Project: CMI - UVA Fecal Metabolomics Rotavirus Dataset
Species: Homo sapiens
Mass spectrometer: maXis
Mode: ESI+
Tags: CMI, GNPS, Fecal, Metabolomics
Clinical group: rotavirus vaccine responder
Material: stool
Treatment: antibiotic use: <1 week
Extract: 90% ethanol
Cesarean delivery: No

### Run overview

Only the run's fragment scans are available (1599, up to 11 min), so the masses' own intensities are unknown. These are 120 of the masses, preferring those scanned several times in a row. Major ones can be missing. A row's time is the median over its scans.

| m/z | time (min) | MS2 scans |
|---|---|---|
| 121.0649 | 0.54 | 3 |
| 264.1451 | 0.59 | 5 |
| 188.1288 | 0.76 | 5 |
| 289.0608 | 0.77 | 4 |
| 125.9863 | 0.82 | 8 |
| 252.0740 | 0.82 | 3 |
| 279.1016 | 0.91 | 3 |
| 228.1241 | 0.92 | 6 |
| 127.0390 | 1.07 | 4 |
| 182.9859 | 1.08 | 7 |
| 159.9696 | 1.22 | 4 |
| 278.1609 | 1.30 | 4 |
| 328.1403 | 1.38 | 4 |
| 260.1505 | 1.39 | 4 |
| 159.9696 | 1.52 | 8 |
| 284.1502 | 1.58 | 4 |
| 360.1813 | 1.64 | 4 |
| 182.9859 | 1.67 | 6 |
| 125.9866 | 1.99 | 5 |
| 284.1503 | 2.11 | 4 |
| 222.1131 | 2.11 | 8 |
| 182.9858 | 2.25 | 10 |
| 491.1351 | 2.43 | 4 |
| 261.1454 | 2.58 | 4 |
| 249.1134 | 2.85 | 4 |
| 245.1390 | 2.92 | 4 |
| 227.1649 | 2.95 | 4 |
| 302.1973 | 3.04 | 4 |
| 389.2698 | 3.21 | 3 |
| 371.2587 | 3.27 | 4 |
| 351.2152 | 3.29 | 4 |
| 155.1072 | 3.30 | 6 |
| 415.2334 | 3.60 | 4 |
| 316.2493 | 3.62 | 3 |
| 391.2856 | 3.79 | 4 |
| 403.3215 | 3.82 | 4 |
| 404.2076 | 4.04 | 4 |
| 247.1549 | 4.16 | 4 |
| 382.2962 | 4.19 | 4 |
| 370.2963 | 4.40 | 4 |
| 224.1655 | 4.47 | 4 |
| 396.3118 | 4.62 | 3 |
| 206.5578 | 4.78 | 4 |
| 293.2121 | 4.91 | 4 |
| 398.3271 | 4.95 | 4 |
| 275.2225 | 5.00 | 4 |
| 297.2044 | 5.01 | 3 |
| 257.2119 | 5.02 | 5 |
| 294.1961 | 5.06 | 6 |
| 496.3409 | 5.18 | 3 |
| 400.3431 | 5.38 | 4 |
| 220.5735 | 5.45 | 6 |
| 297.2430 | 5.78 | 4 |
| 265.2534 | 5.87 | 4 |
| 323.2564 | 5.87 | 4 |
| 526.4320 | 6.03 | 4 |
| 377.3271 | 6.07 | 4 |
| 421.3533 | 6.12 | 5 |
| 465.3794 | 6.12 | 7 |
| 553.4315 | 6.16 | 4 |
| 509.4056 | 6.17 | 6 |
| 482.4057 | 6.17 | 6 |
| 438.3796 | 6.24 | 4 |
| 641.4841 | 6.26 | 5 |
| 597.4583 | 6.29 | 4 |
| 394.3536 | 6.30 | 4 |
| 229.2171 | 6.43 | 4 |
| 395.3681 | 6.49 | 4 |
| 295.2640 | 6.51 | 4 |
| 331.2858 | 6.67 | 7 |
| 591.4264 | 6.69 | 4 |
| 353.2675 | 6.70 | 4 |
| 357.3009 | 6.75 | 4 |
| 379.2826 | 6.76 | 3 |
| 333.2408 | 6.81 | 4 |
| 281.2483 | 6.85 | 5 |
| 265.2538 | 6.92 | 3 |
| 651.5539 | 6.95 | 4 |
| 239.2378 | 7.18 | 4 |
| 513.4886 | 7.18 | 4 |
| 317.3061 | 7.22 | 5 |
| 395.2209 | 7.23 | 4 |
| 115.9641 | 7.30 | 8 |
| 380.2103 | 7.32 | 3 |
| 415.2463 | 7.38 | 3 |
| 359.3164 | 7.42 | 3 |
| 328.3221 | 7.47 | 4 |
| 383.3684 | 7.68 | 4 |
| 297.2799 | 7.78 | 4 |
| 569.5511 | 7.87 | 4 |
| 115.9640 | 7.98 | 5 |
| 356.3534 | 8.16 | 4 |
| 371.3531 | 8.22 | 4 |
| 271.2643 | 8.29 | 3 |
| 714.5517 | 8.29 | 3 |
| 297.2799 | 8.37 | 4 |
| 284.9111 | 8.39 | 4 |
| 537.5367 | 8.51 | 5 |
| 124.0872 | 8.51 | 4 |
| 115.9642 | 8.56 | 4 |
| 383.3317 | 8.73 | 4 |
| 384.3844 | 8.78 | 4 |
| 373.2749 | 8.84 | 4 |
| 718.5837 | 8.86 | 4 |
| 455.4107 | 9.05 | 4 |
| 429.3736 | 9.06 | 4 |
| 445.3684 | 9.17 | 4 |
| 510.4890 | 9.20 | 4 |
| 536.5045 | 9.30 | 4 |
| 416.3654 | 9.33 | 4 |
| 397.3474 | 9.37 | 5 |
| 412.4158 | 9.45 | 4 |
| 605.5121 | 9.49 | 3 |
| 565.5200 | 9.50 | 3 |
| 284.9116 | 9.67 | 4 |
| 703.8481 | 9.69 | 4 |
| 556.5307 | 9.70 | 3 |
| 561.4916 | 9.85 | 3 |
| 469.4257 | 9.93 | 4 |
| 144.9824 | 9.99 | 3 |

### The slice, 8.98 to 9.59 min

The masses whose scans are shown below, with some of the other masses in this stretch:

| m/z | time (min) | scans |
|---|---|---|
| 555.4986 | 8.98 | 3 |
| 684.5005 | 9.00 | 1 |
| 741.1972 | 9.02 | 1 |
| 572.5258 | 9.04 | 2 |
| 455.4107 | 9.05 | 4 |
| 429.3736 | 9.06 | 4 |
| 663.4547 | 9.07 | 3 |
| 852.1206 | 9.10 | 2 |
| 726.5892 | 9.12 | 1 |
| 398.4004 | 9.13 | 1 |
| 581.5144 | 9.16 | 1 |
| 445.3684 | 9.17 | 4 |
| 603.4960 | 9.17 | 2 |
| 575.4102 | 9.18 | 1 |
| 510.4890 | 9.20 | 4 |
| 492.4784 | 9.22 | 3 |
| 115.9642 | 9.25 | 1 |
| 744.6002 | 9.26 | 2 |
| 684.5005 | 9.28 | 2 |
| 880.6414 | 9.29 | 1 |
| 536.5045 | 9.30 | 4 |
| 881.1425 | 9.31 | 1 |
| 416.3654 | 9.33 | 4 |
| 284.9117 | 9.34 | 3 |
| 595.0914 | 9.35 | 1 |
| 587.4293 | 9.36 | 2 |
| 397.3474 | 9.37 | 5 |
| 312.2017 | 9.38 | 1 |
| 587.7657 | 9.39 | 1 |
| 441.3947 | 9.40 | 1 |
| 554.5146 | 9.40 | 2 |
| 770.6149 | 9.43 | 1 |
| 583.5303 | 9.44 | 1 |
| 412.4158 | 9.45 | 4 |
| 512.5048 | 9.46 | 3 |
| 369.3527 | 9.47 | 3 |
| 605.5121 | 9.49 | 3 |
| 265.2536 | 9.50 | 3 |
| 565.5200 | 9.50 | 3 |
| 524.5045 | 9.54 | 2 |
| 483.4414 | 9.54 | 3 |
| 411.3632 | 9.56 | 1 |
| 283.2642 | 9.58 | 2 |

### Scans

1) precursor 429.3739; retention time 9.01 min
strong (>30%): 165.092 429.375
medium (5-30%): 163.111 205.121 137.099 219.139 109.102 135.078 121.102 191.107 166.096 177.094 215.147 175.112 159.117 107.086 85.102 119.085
Ion formula C29H49O2+; adduct and structure open. (p = 0.98).
Candidates for C29H48O2 [M+H]+, with the chance of each:
  Cc1c(C)c2c(c(C)c1O)CCC(C)(C=CCC(C)CCCC(C)CCCC(C)C)O2 (0.26)
  none of these (0.74)
Assigned peaks:
  85.102 = C6H13+
  107.086 = C8H11+
  109.102 = C8H13+
  119.085 = C9H11+
  121.102 = C9H13+
  159.117 = C12H15+
  163.111 = C11H15O+
  165.092 = C10H13O2+
  175.112 = C12H15O+
  191.107 = C12H15O2+
  205.121 = C13H17O2+
  219.139 = C14H19O2+
  429.375 = C29H49O2+ precursor

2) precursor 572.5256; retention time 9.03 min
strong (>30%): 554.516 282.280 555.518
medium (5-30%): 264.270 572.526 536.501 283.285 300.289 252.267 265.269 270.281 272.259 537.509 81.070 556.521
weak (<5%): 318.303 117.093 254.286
Likely formula C34H69NO5 ([M+H]+, ion C34H70NO5+). This scan alone may not settle the call. (p = 0.92).
Assigned peaks:
  81.070 = C6H9+
  254.286 = C17H36N+
  272.259 = C16H34NO2+
  282.280 = C18H36NO+
  300.289 = C18H38NO2+
  554.516 = C34H68NO4+ (loss of H2O)
  572.526 = C34H70NO5+ precursor

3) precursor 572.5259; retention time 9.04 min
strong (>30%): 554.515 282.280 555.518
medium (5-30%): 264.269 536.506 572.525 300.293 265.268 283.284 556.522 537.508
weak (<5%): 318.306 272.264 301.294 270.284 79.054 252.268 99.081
Likely formula C34H69NO5 ([M+H]+, ion C34H70NO5+). (p = 0.95).
Assigned peaks:
  264.269 = C18H34N+
  282.280 = C18H36NO+
  536.506 = C34H66NO3+ (loss of 2 H2O)
  554.515 = C34H68NO4+ (loss of H2O)
  572.525 = C34H70NO5+ precursor

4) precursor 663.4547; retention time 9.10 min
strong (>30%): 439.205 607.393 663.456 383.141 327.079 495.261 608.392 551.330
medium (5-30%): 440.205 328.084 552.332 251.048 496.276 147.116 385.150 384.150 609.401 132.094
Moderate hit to Tris(2,4-di-tert-butylphenyl)phosphate, CC(C)(C)c1ccc(OP(=O)(Oc2ccc(C(C)(C)C)cc2C(C)(C)C)Oc2ccc(C(C)(C)C)cc2C(C)(C)C)c(C(C)(C)C)c1; C42H63O4P as [M+H]+. The formula is firmer than the structure.
Assigned peaks:
  327.079 = C18H16O4P+
  383.141 = C22H24O4P+
  439.205 = C26H32O4P+
  496.276 = C30H41O4P+•
  551.330 = C34H48O4P+
  607.393 = C38H56O4P+ (loss of C4H8)
  663.456 = C42H64O4P+ precursor

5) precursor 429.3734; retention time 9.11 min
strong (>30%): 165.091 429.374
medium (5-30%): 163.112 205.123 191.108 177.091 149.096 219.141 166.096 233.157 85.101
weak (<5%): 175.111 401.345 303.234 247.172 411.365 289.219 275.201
Ion formula C29H49O2+; adduct and structure open. (p = 0.99).
Candidates, with the chance of each:
  Cc1c(C)c2c(c(C)c1O)C=CC(C)(CCCC(C)CCCC(C)CCCC(C)C)O2 as [M+H]+ (0.12)
  Tocopherylquinone, CC1=C(C)C(=O)C(CCC(C)(O)CCCC(C)CCCC(C)CCCC(C)C)=C(C)C1=O as [M+H-H2O]+ (0.09)
  Cc1c(C)c2c(c(C)c1O)CCC(C)(CCCC(C)CCCC(C)CCCC(C)(C)O)O2 as [M+H-H2O]+ (0.04)
  13-hydroxy-alpha-tocopherol, Cc1c(C)c2c(c(C)c1O)CCC(C)(CCCC(C)CCCC(C)CCCC(C)CO)O2 as [M+H-H2O]+ (0.03)
  none of these (0.72)
Assigned peaks:
  85.101 = C6H13+
  149.096 = C10H13O+
  163.112 = C11H15O+
  165.091 = C10H13O2+
  175.111 = C12H15O+
  177.091 = C11H13O2+
  205.123 = C13H17O2+
  429.374 = C29H49O2+ precursor

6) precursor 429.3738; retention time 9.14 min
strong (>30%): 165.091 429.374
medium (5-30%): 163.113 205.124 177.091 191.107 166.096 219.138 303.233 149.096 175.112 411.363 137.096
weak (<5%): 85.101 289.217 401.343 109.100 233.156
Ion formula C29H49O2+; adduct and structure open. (p = 0.98).
Candidates for C29H48O2 [M+H]+, with the chance of each:
  Cc1c(C)c2c(c(C)c1O)CCC(C)(C=CCC(C)CCCC(C)CCCC(C)C)O2 (0.26)
  none of these (0.74)
Assigned peaks:
  85.101 = C6H13+
  109.100 = C8H13+
  137.096 = C9H13O+
  149.096 = C10H13O+
  163.113 = C11H15O+
  165.091 = C10H13O2+
  175.112 = C12H15O+
  177.091 = C11H13O2+
  191.107 = C12H15O2+
  219.138 = C14H19O2+
  289.217 = C19H29O2+
  303.233 = C20H31O2+
  401.343 = C27H45O2+ (loss of C2H4)
  411.363 = C29H47O+ (loss of H2O)
  429.374 = C29H49O2+ precursor

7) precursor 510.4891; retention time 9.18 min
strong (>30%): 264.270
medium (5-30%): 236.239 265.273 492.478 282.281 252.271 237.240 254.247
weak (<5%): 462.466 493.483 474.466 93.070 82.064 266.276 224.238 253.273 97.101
The fragments point to ceramide: Cer 18:1;O2/14:0, C32H63NO3, [M+H]+. Double-bond positions are not determined.
Assigned peaks:
  254.247 = C16H32NO+
  264.270 = C18H34N+
  282.281 = C18H36NO+
  462.466 = C31H60NO+ (loss of CH4O2)
  492.478 = C32H62NO2+ (loss of H2O)

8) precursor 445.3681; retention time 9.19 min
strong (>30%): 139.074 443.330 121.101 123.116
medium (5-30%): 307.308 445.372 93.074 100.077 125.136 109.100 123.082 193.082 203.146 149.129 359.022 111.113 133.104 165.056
Ion formula C29H49O3+; adduct and structure open. This scan alone may not settle the call. Much of the strong signal is not assigned to this ion.

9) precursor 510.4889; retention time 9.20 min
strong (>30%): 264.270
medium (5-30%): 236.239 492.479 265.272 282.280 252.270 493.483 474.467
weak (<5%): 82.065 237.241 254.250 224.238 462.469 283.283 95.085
[M+H]+ of Cer 18:1;O2/14:0, C32H63NO3 (rule-based lipid annotation).
Assigned peaks:
  82.065 = C5H8N+
  252.270 = C17H34N+
  264.270 = C18H34N+
  282.280 = C18H36NO+
  474.467 = C32H60NO+ (loss of 2 H2O)
  492.479 = C32H62NO2+ (loss of H2O)

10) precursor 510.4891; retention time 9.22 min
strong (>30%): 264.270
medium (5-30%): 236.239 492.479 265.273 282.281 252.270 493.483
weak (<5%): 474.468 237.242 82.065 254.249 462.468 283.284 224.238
ceramide; Cer 18:1;O2/14:0; C32H63NO3; [M+H]+.
Assigned peaks:
  236.239 = C16H30N+
  252.270 = C17H34N+
  264.270 = C18H34N+
  282.281 = C18H36NO+
  474.468 = C32H60NO+ (loss of 2 H2O)
  492.479 = C32H62NO2+ (loss of H2O)

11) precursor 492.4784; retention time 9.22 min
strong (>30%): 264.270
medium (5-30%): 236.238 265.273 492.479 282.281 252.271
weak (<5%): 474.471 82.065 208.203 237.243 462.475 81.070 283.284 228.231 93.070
Appears at about the same time as scan 7, and the two masses fit one molecule, C32H63NO3, as [M+H]+ there and [M+H-H2O]+ here. The ion is then C32H62NO2+.
Assigned peaks:
  82.065 = C5H8N+
  236.238 = C16H30N+
  264.270 = C18H34N+
  492.479 = C32H62NO2+ precursor

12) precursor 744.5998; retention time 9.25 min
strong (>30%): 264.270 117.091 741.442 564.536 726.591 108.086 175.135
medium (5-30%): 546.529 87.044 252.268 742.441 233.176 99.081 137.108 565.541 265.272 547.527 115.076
Likely formula C42H81NO9 ([M+H]+, ion C42H82NO9+). (p = 0.97).
Assigned peaks:
  87.044 = C4H7O2+
  99.081 = C6H11O+
  115.076 = C6H11O2+
  117.091 = C6H13O2+
  233.176 = C12H25O4+
  252.268 = C17H34N+
  264.270 = C18H34N+
  564.536 = C36H70NO3+
  726.591 = C42H80NO8+ (loss of H2O)

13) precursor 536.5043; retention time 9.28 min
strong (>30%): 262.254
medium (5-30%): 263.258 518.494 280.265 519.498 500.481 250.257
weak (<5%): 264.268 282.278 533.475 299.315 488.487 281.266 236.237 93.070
Likely formula C34H65NO3 ([M+H]+, ion C34H66NO3+). (p = 0.97). Class: Sphingolipids.
Assigned peaks:
  262.254 = C18H32N+
  280.265 = C18H34NO+
  500.481 = C34H62NO+ (loss of 2 H2O)
  518.494 = C34H64NO2+ (loss of H2O)

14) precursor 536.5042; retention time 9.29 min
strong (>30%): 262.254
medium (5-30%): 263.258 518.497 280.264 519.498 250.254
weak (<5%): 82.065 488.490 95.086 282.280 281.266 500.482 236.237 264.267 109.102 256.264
Likely formula C34H65NO3 ([M+H]+, ion C34H66NO3+). (p = 0.98). Class: Sphingolipids.
Assigned peaks:
  82.065 = C5H8N+
  250.254 = C17H32N+
  262.254 = C18H32N+
  280.264 = C18H34NO+

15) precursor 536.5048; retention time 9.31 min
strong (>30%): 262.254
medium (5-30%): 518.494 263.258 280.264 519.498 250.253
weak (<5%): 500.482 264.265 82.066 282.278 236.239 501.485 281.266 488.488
Likely formula C34H65NO3 ([M+H]+, ion C34H66NO3+). (p = 1.00).
Assigned peaks:
  250.253 = C17H32N+
  262.254 = C18H32N+
  280.264 = C18H34NO+
  500.482 = C34H62NO+ (loss of 2 H2O)
  518.494 = C34H64NO2+ (loss of H2O)

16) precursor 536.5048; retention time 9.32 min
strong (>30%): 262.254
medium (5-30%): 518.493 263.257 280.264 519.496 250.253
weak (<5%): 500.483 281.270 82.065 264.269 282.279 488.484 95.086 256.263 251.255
Likely formula C34H65NO3 ([M+H]+, ion C34H66NO3+). (p = 1.00).
Assigned peaks:
  250.253 = C17H32N+
  262.254 = C18H32N+
  280.264 = C18H34NO+
  500.483 = C34H62NO+ (loss of 2 H2O)
  518.493 = C34H64NO2+ (loss of H2O)

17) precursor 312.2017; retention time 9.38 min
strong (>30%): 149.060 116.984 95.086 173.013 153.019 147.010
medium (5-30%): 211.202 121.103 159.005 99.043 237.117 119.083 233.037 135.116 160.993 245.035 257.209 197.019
Fragments with one fitting formula: 95.086 C7H11+.

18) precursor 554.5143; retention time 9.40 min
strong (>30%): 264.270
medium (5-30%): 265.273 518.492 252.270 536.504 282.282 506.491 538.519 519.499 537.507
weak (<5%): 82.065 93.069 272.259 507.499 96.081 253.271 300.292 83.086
Likely formula C34H67NO4 ([M+H]+, ion C34H68NO4+). (p = 0.97).
Assigned peaks:
  82.065 = C5H8N+
  252.270 = C17H34N+
  264.270 = C18H34N+
  506.491 = C33H64NO2+ (loss of CH4O2)
  518.492 = C34H64NO2+ (loss of 2 H2O)
  536.504 = C34H66NO3+ (loss of H2O)

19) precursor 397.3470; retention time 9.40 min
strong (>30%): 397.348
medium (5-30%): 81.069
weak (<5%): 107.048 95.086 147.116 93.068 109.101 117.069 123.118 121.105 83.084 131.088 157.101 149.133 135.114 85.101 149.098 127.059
Ion formula C28H45O+; adduct and structure open. (p = 0.96).
Candidates for C28H44O [M+H]+, with the chance of each:
  Vitamin D2, C=C1CCC(O)CC1=CC=C1CCCC2(C)C1CCC2C(C)C=CC(C)C(C)C (0.36)
  CC(C)C(C)C=CC(C)C1CCC2C3CC(=O)C4CC=CCC4(C)C3CCC12C (0.09)
  CC(C)CCCC(C)C1CCC2C3CC45C=CC(=O)C4CCC5(C)C3CCC12C (0.03)
  none of these (0.52)
Assigned peaks:
  81.069 = C6H9+
  85.101 = C6H13+
  95.086 = C7H11+
  109.101 = C8H13+
  117.069 = C9H9+
  123.118 = C9H15+
  147.116 = C11H15+
  149.133 = C11H17+
  157.101 = C12H13+
  397.348 = C28H45O+ precursor

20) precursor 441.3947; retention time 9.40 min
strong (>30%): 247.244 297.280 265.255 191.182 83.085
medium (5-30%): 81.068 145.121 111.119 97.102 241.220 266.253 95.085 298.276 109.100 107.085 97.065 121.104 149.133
Fragments with one fitting formula: 149.133 C11H17+, 107.085 C8H11+, 97.102 C7H13+, 97.065 C6H9O+, 95.085 C7H11+.

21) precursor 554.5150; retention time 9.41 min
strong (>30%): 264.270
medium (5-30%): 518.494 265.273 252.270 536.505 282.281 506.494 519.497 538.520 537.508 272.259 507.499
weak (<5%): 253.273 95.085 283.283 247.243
Likely formula C34H67NO4 ([M+H]+, ion C34H68NO4+). (p = 0.97).
Assigned peaks:
  264.270 = C18H34N+
  272.259 = C16H34NO2+
  506.494 = C33H64NO2+ (loss of CH4O2)
  518.494 = C34H64NO2+ (loss of 2 H2O)
  536.505 = C34H66NO3+ (loss of H2O)

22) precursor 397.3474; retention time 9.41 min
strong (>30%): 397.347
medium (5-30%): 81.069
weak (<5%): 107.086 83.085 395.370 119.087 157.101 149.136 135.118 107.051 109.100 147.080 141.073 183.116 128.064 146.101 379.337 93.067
Ion formula C28H45O+; adduct and structure open. (p = 0.98).
Candidates for C28H44O [M+H]+, with the chance of each:
  Vitamin D2, C=C1CCC(O)CC1=CC=C1CCCC2(C)C1CCC2C(C)C=CC(C)C(C)C (0.26)
  ergosta-5,7,24(28)-trien-3beta-ol, C=C(CCC(C)C1CCC2C3=CC=C4CC(O)CCC4(C)C3CCC21C)C(C)C (0.11)
  CC(C)CCCC(C)C1CCC2C3CC45C=CC(=O)C4CCC5(C)C3CCC12C (0.08)
  C=C1CCC(O)CC1=CC=C1CCCC2(C)C1CCC2C(C)CCC(=C)C(C)C (0.07)
  C=C1CCC(O)CC1=CC=C1CCCC2(C)C1CCC2C(C=CCC(C)C)CC (0.05)
  none of these (0.43)
Assigned peaks:
  81.069 = C6H9+
  83.085 = C6H11+
  107.086 = C8H11+
  109.100 = C8H13+
  135.118 = C10H15+
  147.080 = C10H11O+
  157.101 = C12H13+
  183.116 = C14H15+
  379.337 = C28H43+ (loss of H2O)
  397.347 = C28H45O+ precursor

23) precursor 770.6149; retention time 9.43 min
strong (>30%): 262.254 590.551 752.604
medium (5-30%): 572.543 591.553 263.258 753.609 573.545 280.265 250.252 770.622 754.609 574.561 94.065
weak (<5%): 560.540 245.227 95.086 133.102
Ion formula C44H84NO9+; adduct and structure open. (p = 0.97). Class: Sphingolipids.
Assigned peaks:
  94.065 = C6H8N+
  250.252 = C17H32N+
  262.254 = C18H32N+
  560.540 = C37H70NO2+
  572.543 = C38H70NO2+
  590.551 = C38H72NO3+
  591.553 = C42H71O+
  752.604 = C44H82NO8+ (loss of H2O)
  770.622 = C44H84NO9+ precursor

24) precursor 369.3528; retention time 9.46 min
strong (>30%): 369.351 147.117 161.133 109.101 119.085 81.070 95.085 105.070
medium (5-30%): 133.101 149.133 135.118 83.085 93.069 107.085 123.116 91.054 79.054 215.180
Ion formula C27H45+; adduct and structure open. (p = 1.00).
Assigned peaks:
  79.054 = C6H7+
  81.070 = C6H9+
  91.054 = C7H7+
  93.069 = C7H9+
  95.085 = C7H11+
  105.070 = C8H9+
  107.085 = C8H11+
  109.101 = C8H13+
  119.085 = C9H11+
  123.116 = C9H15+
  133.101 = C10H13+
  147.117 = C11H15+
  149.133 = C11H17+
  161.133 = C12H17+
  215.180 = C16H23+
  369.351 = C27H45+ precursor

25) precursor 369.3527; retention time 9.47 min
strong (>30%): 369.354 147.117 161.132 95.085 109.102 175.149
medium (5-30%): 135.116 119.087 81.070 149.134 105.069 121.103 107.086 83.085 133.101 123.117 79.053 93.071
Ion formula C27H45+; adduct and structure open. (p = 1.00). Class: Steroids and steroid derivatives.
Assigned peaks:
  79.053 = C6H7+
  81.070 = C6H9+
  83.085 = C6H11+
  95.085 = C7H11+
  105.069 = C8H9+
  107.086 = C8H11+
  109.102 = C8H13+
  119.087 = C9H11+
  123.117 = C9H15+
  133.101 = C10H13+
  135.116 = C10H15+
  147.117 = C11H15+
  161.132 = C12H17+
  175.149 = C13H19+
  369.354 = C27H45+ precursor

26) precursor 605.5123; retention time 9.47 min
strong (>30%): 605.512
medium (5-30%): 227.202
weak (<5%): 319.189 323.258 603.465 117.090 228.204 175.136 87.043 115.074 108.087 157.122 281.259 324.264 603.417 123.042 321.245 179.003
Ion formula C36H70NaO5+; adduct and structure open. Another ion of the same compound would help confirm this. (p = 0.94).
Assigned peaks:
  123.042 = C5H8NaO2+
  157.122 = C9H17O2+
  227.202 = C14H27O2+
  605.512 = C36H70NaO5+ precursor

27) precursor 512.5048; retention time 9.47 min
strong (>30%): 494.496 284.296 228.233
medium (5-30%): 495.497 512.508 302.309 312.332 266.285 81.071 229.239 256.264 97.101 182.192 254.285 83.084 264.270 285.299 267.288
Tentatively the lipid Cer 32:0;O2 (C32H65NO3, [M+H]+). (p = 0.62).
Assigned peaks:
  97.101 = C7H13+
  228.233 = C14H30NO+
  254.285 = C17H36N+
  256.264 = C16H34NO+
  264.270 = C18H34N+
  266.285 = C18H36N+
  284.296 = C18H38NO+
  494.496 = C32H64NO2+ (loss of H2O)
  512.508 = C32H66NO3+ precursor

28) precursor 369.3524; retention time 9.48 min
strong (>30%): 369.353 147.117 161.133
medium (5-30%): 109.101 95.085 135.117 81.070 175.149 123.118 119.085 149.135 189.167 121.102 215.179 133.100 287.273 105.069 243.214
Ion formula C27H45+; adduct and structure open. (p = 1.00). Class: Steroids and steroid derivatives.
Assigned peaks:
  81.070 = C6H9+
  95.085 = C7H11+
  109.101 = C8H13+
  119.085 = C9H11+
  121.102 = C9H13+
  123.118 = C9H15+
  135.117 = C10H15+
  147.117 = C11H15+
  161.133 = C12H17+
  175.149 = C13H19+
  215.179 = C16H23+
  287.273 = C21H35+ (loss of C6H10)
  369.353 = C27H45+ precursor

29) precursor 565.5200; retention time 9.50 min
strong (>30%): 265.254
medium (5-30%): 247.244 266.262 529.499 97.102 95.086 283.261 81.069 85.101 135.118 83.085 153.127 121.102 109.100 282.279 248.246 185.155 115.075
Ion formula C36H69O4+; adduct and structure open. (p = 1.00). Class: Fatty Acyls.
Assigned peaks:
  81.069 = C6H9+
  83.085 = C6H11+
  85.101 = C6H13+
  95.086 = C7H11+
  97.102 = C7H13+
  115.075 = C6H11O2+
  121.102 = C9H13+
  153.127 = C10H17O+
  185.155 = C11H21O2+
  265.254 = C18H33O+
  529.499 = C36H65O2+ (loss of 2 H2O)

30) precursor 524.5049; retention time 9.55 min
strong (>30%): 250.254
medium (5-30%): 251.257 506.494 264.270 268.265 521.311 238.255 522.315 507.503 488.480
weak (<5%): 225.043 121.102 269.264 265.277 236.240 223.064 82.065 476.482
Likely formula C33H65NO3 ([M+H]+, ion C33H66NO3+). (p = 0.95). Class: Sphingolipids.
Assigned peaks:
  250.254 = C17H32N+
  264.270 = C18H34N+
  268.265 = C17H34NO+
  506.494 = C33H64NO2+ (loss of H2O)

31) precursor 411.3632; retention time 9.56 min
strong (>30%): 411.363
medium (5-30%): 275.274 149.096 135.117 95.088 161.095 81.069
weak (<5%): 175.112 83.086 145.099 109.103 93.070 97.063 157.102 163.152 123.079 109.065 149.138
Ion formula C29H47O+; adduct and structure open. (p = 0.96).
Candidates for C29H46O [M+H]+, with the chance of each:
  Stigmasta-4,6-dien-3-one, CCC(CCC(C)C1CCC2C3C=CC4=CC(=O)CCC4(C)C3CCC12C)C(C)C (0.14)
  Stigmasta-3,5-dien-7-one, CCC(CCC(C)C1CCC2C3C(=O)C=C4C=CCCC4(C)C3CCC12C)C(C)C (0.07)
  CC(C)CCCC(C)C1(C)CCC2C3(C)C=CC4=CC(=O)CCC4(C)C3CCC21C (0.04)
  none of these (0.75)
Assigned peaks:
  83.086 = C6H11+
  93.070 = C7H9+
  109.065 = C7H9O+
  135.117 = C10H15+
  149.096 = C10H13O+
  157.102 = C12H13+
  175.112 = C12H15O+
  275.274 = C20H35+
  411.363 = C29H47O+ precursor

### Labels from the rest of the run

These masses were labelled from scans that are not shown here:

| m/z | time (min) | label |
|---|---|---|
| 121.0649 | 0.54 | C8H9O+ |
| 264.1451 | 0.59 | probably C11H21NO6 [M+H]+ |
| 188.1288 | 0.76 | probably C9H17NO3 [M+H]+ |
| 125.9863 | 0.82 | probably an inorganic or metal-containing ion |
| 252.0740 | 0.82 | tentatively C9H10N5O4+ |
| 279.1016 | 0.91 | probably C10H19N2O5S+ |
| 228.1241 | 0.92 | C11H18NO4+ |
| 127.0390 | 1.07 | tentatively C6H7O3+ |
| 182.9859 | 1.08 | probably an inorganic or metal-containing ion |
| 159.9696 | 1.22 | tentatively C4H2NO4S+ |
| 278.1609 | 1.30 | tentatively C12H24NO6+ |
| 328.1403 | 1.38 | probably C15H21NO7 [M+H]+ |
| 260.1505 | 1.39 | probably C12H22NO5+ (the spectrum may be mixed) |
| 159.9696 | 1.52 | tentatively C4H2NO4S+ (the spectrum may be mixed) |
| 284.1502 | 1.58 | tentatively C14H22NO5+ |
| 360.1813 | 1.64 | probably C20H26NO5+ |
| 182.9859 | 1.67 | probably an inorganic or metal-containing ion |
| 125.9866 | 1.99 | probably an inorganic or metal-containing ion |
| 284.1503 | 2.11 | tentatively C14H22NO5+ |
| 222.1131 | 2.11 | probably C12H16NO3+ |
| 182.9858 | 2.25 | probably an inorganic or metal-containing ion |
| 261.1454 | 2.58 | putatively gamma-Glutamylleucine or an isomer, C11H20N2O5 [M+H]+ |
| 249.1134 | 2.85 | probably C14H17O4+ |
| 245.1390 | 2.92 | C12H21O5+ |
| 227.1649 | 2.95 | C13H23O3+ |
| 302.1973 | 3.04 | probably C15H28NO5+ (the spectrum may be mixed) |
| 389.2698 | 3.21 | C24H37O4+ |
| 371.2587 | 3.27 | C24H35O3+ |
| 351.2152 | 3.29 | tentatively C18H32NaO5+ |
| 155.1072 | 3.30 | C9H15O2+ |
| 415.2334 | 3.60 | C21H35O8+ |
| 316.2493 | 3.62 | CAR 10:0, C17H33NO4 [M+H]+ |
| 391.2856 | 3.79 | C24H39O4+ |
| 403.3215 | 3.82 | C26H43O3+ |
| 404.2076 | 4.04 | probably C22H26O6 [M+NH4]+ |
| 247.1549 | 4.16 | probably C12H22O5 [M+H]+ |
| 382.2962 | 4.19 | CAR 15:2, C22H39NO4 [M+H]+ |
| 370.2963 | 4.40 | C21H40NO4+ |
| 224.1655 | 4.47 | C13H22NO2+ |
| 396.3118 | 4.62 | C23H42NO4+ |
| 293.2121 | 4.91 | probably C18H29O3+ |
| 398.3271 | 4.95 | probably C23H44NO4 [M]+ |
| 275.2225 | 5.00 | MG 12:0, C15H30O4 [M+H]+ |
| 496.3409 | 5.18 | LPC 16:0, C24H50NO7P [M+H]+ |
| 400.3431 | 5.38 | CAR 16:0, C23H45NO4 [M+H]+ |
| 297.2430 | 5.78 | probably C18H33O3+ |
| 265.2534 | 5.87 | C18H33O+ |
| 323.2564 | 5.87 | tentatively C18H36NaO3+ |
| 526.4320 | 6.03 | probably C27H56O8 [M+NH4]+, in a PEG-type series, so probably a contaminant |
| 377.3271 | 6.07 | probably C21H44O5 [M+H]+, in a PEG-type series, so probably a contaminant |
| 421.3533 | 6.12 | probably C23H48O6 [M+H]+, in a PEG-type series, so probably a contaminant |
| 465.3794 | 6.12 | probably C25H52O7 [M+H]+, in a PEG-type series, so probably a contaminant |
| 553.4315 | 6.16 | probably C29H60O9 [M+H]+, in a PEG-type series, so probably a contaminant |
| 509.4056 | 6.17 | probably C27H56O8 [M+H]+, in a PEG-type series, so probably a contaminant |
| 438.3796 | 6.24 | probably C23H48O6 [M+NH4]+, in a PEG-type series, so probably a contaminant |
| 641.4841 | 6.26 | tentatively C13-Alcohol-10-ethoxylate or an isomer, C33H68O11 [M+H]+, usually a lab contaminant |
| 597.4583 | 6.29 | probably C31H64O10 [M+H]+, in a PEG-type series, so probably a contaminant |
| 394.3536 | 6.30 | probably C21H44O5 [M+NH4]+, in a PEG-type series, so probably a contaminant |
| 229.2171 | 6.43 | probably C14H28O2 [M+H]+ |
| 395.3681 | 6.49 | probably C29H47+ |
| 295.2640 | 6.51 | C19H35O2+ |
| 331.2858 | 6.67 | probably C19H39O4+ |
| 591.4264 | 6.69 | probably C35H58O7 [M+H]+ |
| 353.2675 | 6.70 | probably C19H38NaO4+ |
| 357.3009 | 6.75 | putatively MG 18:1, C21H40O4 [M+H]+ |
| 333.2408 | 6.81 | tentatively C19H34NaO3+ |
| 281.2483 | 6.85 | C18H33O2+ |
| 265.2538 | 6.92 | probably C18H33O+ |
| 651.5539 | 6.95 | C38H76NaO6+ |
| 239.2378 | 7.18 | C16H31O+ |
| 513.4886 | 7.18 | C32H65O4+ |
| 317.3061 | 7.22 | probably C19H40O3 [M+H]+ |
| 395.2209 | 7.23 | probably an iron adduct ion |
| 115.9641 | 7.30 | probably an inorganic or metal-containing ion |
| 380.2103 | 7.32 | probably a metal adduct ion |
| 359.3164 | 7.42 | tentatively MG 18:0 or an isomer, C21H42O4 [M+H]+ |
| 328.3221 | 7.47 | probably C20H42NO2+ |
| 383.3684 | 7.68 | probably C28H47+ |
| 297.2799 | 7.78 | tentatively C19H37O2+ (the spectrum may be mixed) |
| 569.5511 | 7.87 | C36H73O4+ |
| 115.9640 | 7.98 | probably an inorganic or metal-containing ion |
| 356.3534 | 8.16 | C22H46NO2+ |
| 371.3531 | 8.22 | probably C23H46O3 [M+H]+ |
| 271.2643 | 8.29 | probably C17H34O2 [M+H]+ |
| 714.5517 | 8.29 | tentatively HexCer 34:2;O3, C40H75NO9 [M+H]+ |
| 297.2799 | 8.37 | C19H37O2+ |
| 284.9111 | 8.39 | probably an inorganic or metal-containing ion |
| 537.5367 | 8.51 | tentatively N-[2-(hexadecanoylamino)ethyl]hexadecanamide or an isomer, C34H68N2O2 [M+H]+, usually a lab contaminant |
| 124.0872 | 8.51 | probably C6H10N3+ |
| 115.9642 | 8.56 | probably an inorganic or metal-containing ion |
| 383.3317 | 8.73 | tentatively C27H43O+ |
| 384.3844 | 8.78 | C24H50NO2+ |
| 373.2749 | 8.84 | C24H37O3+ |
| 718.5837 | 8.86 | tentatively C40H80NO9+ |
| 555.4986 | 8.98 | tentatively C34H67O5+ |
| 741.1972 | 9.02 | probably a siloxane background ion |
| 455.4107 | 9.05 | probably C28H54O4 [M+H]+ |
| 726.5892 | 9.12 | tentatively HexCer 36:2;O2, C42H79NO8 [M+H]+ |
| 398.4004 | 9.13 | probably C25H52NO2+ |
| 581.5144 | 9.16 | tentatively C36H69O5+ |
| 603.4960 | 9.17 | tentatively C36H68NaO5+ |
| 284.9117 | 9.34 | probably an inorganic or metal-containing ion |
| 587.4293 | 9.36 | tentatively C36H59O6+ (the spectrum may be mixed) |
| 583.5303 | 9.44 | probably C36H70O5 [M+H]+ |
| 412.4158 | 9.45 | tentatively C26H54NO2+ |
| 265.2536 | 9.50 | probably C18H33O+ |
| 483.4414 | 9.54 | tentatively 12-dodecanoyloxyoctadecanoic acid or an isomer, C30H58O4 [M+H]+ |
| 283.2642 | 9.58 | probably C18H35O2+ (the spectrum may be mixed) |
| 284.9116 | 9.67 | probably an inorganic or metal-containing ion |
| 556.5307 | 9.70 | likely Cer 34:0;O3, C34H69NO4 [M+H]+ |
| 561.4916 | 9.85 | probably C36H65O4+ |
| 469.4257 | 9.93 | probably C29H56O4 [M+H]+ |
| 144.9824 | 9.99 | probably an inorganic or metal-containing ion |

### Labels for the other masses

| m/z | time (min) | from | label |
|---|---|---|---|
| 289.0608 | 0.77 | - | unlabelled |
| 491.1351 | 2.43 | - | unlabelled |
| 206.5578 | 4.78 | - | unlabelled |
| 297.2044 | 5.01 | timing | probably [M+Na]+ of the molecule that gives 275.2225 (MG 12:0) |
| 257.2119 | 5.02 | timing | probably [M+H-H2O]+ of the molecule that gives 275.2225 (MG 12:0) |
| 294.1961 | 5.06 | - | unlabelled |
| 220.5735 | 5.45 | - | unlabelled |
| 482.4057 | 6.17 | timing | probably [M+NH4]+ of the molecule that gives 465.3794 (C25H52O7), in a PEG-type series, so probably a contaminant |
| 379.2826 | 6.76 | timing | probably [M+Na]+ of the molecule that gives 357.3009 (putatively MG 18:1) |
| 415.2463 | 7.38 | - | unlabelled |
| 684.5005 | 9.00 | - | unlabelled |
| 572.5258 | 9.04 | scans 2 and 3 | probably C34H69NO5 [M+H]+ |
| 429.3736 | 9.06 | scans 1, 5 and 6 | C29H49O2+ |
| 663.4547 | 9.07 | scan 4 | tentatively Tris(2,4-di-tert-butylphenyl)phosphate or an isomer, C42H63O4P [M+H]+, usually a lab contaminant |
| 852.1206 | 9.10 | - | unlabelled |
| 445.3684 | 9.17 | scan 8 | probably C29H49O3+ (the spectrum may be mixed) |
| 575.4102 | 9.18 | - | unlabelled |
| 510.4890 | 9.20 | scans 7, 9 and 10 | Cer 18:1;O2/14:0, C32H63NO3 [M+H]+ |
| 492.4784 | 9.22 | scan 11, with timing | probably [M+H-H2O]+ of the molecule that gives 510.4890 (Cer 18:1;O2/14:0) |
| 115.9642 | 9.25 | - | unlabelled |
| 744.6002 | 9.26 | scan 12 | probably C42H81NO9 [M+H]+ |
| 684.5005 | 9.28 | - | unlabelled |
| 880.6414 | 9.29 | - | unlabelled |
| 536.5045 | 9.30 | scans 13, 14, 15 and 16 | probably C34H65NO3 [M+H]+ |
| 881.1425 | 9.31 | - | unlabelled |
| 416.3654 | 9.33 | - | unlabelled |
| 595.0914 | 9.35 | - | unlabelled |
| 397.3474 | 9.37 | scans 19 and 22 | C28H45O+ |
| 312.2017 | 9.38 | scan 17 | unlabelled |
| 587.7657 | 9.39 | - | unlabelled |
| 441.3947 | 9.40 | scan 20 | unlabelled |
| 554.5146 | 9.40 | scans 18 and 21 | probably C34H67NO4 [M+H]+ |
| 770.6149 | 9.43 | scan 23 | C44H84NO9+ |
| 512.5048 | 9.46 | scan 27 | tentatively Cer 32:0;O2, C32H65NO3 [M+H]+ |
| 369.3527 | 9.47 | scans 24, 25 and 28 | C27H45+ |
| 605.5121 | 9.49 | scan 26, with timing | probably [M+Na]+ of the molecule that gives 583.5303 (C36H70O5) |
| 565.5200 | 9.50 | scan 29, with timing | probably [M+H-H2O]+ of the molecule that gives 583.5303 (C36H70O5) |
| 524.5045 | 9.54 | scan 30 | probably C33H65NO3 [M+H]+ |
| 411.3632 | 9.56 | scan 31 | C29H47O+ |
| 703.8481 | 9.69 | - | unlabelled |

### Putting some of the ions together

- At 5.00 min, 3 masses probably come from one molecule, MG 12:0 (C15H30O4): 275.2225 [M+H]+, 297.2044 [M+Na]+ and 257.2119 [M+H-H2O]+.
- At 6.12 min, 2 masses probably come from one molecule, C25H52O7, in a PEG-type series, so probably a contaminant: 465.3794 [M+H]+ and 482.4057 [M+NH4]+.
- At 6.75 min, 2 masses probably come from one molecule, putatively MG 18:1 (C21H40O4): 357.3009 [M+H]+ and 379.2826 [M+Na]+.
- At 9.20 min, 2 masses probably come from one molecule, Cer 18:1;O2/14:0 (C32H63NO3): 510.4890 [M+H]+ and 492.4784 [M+H-H2O]+.
- At 9.44 min, 3 masses probably come from one molecule, C36H70O5: 583.5303 [M+H]+, 605.5121 [M+Na]+ and 565.5200 [M+H-H2O]+.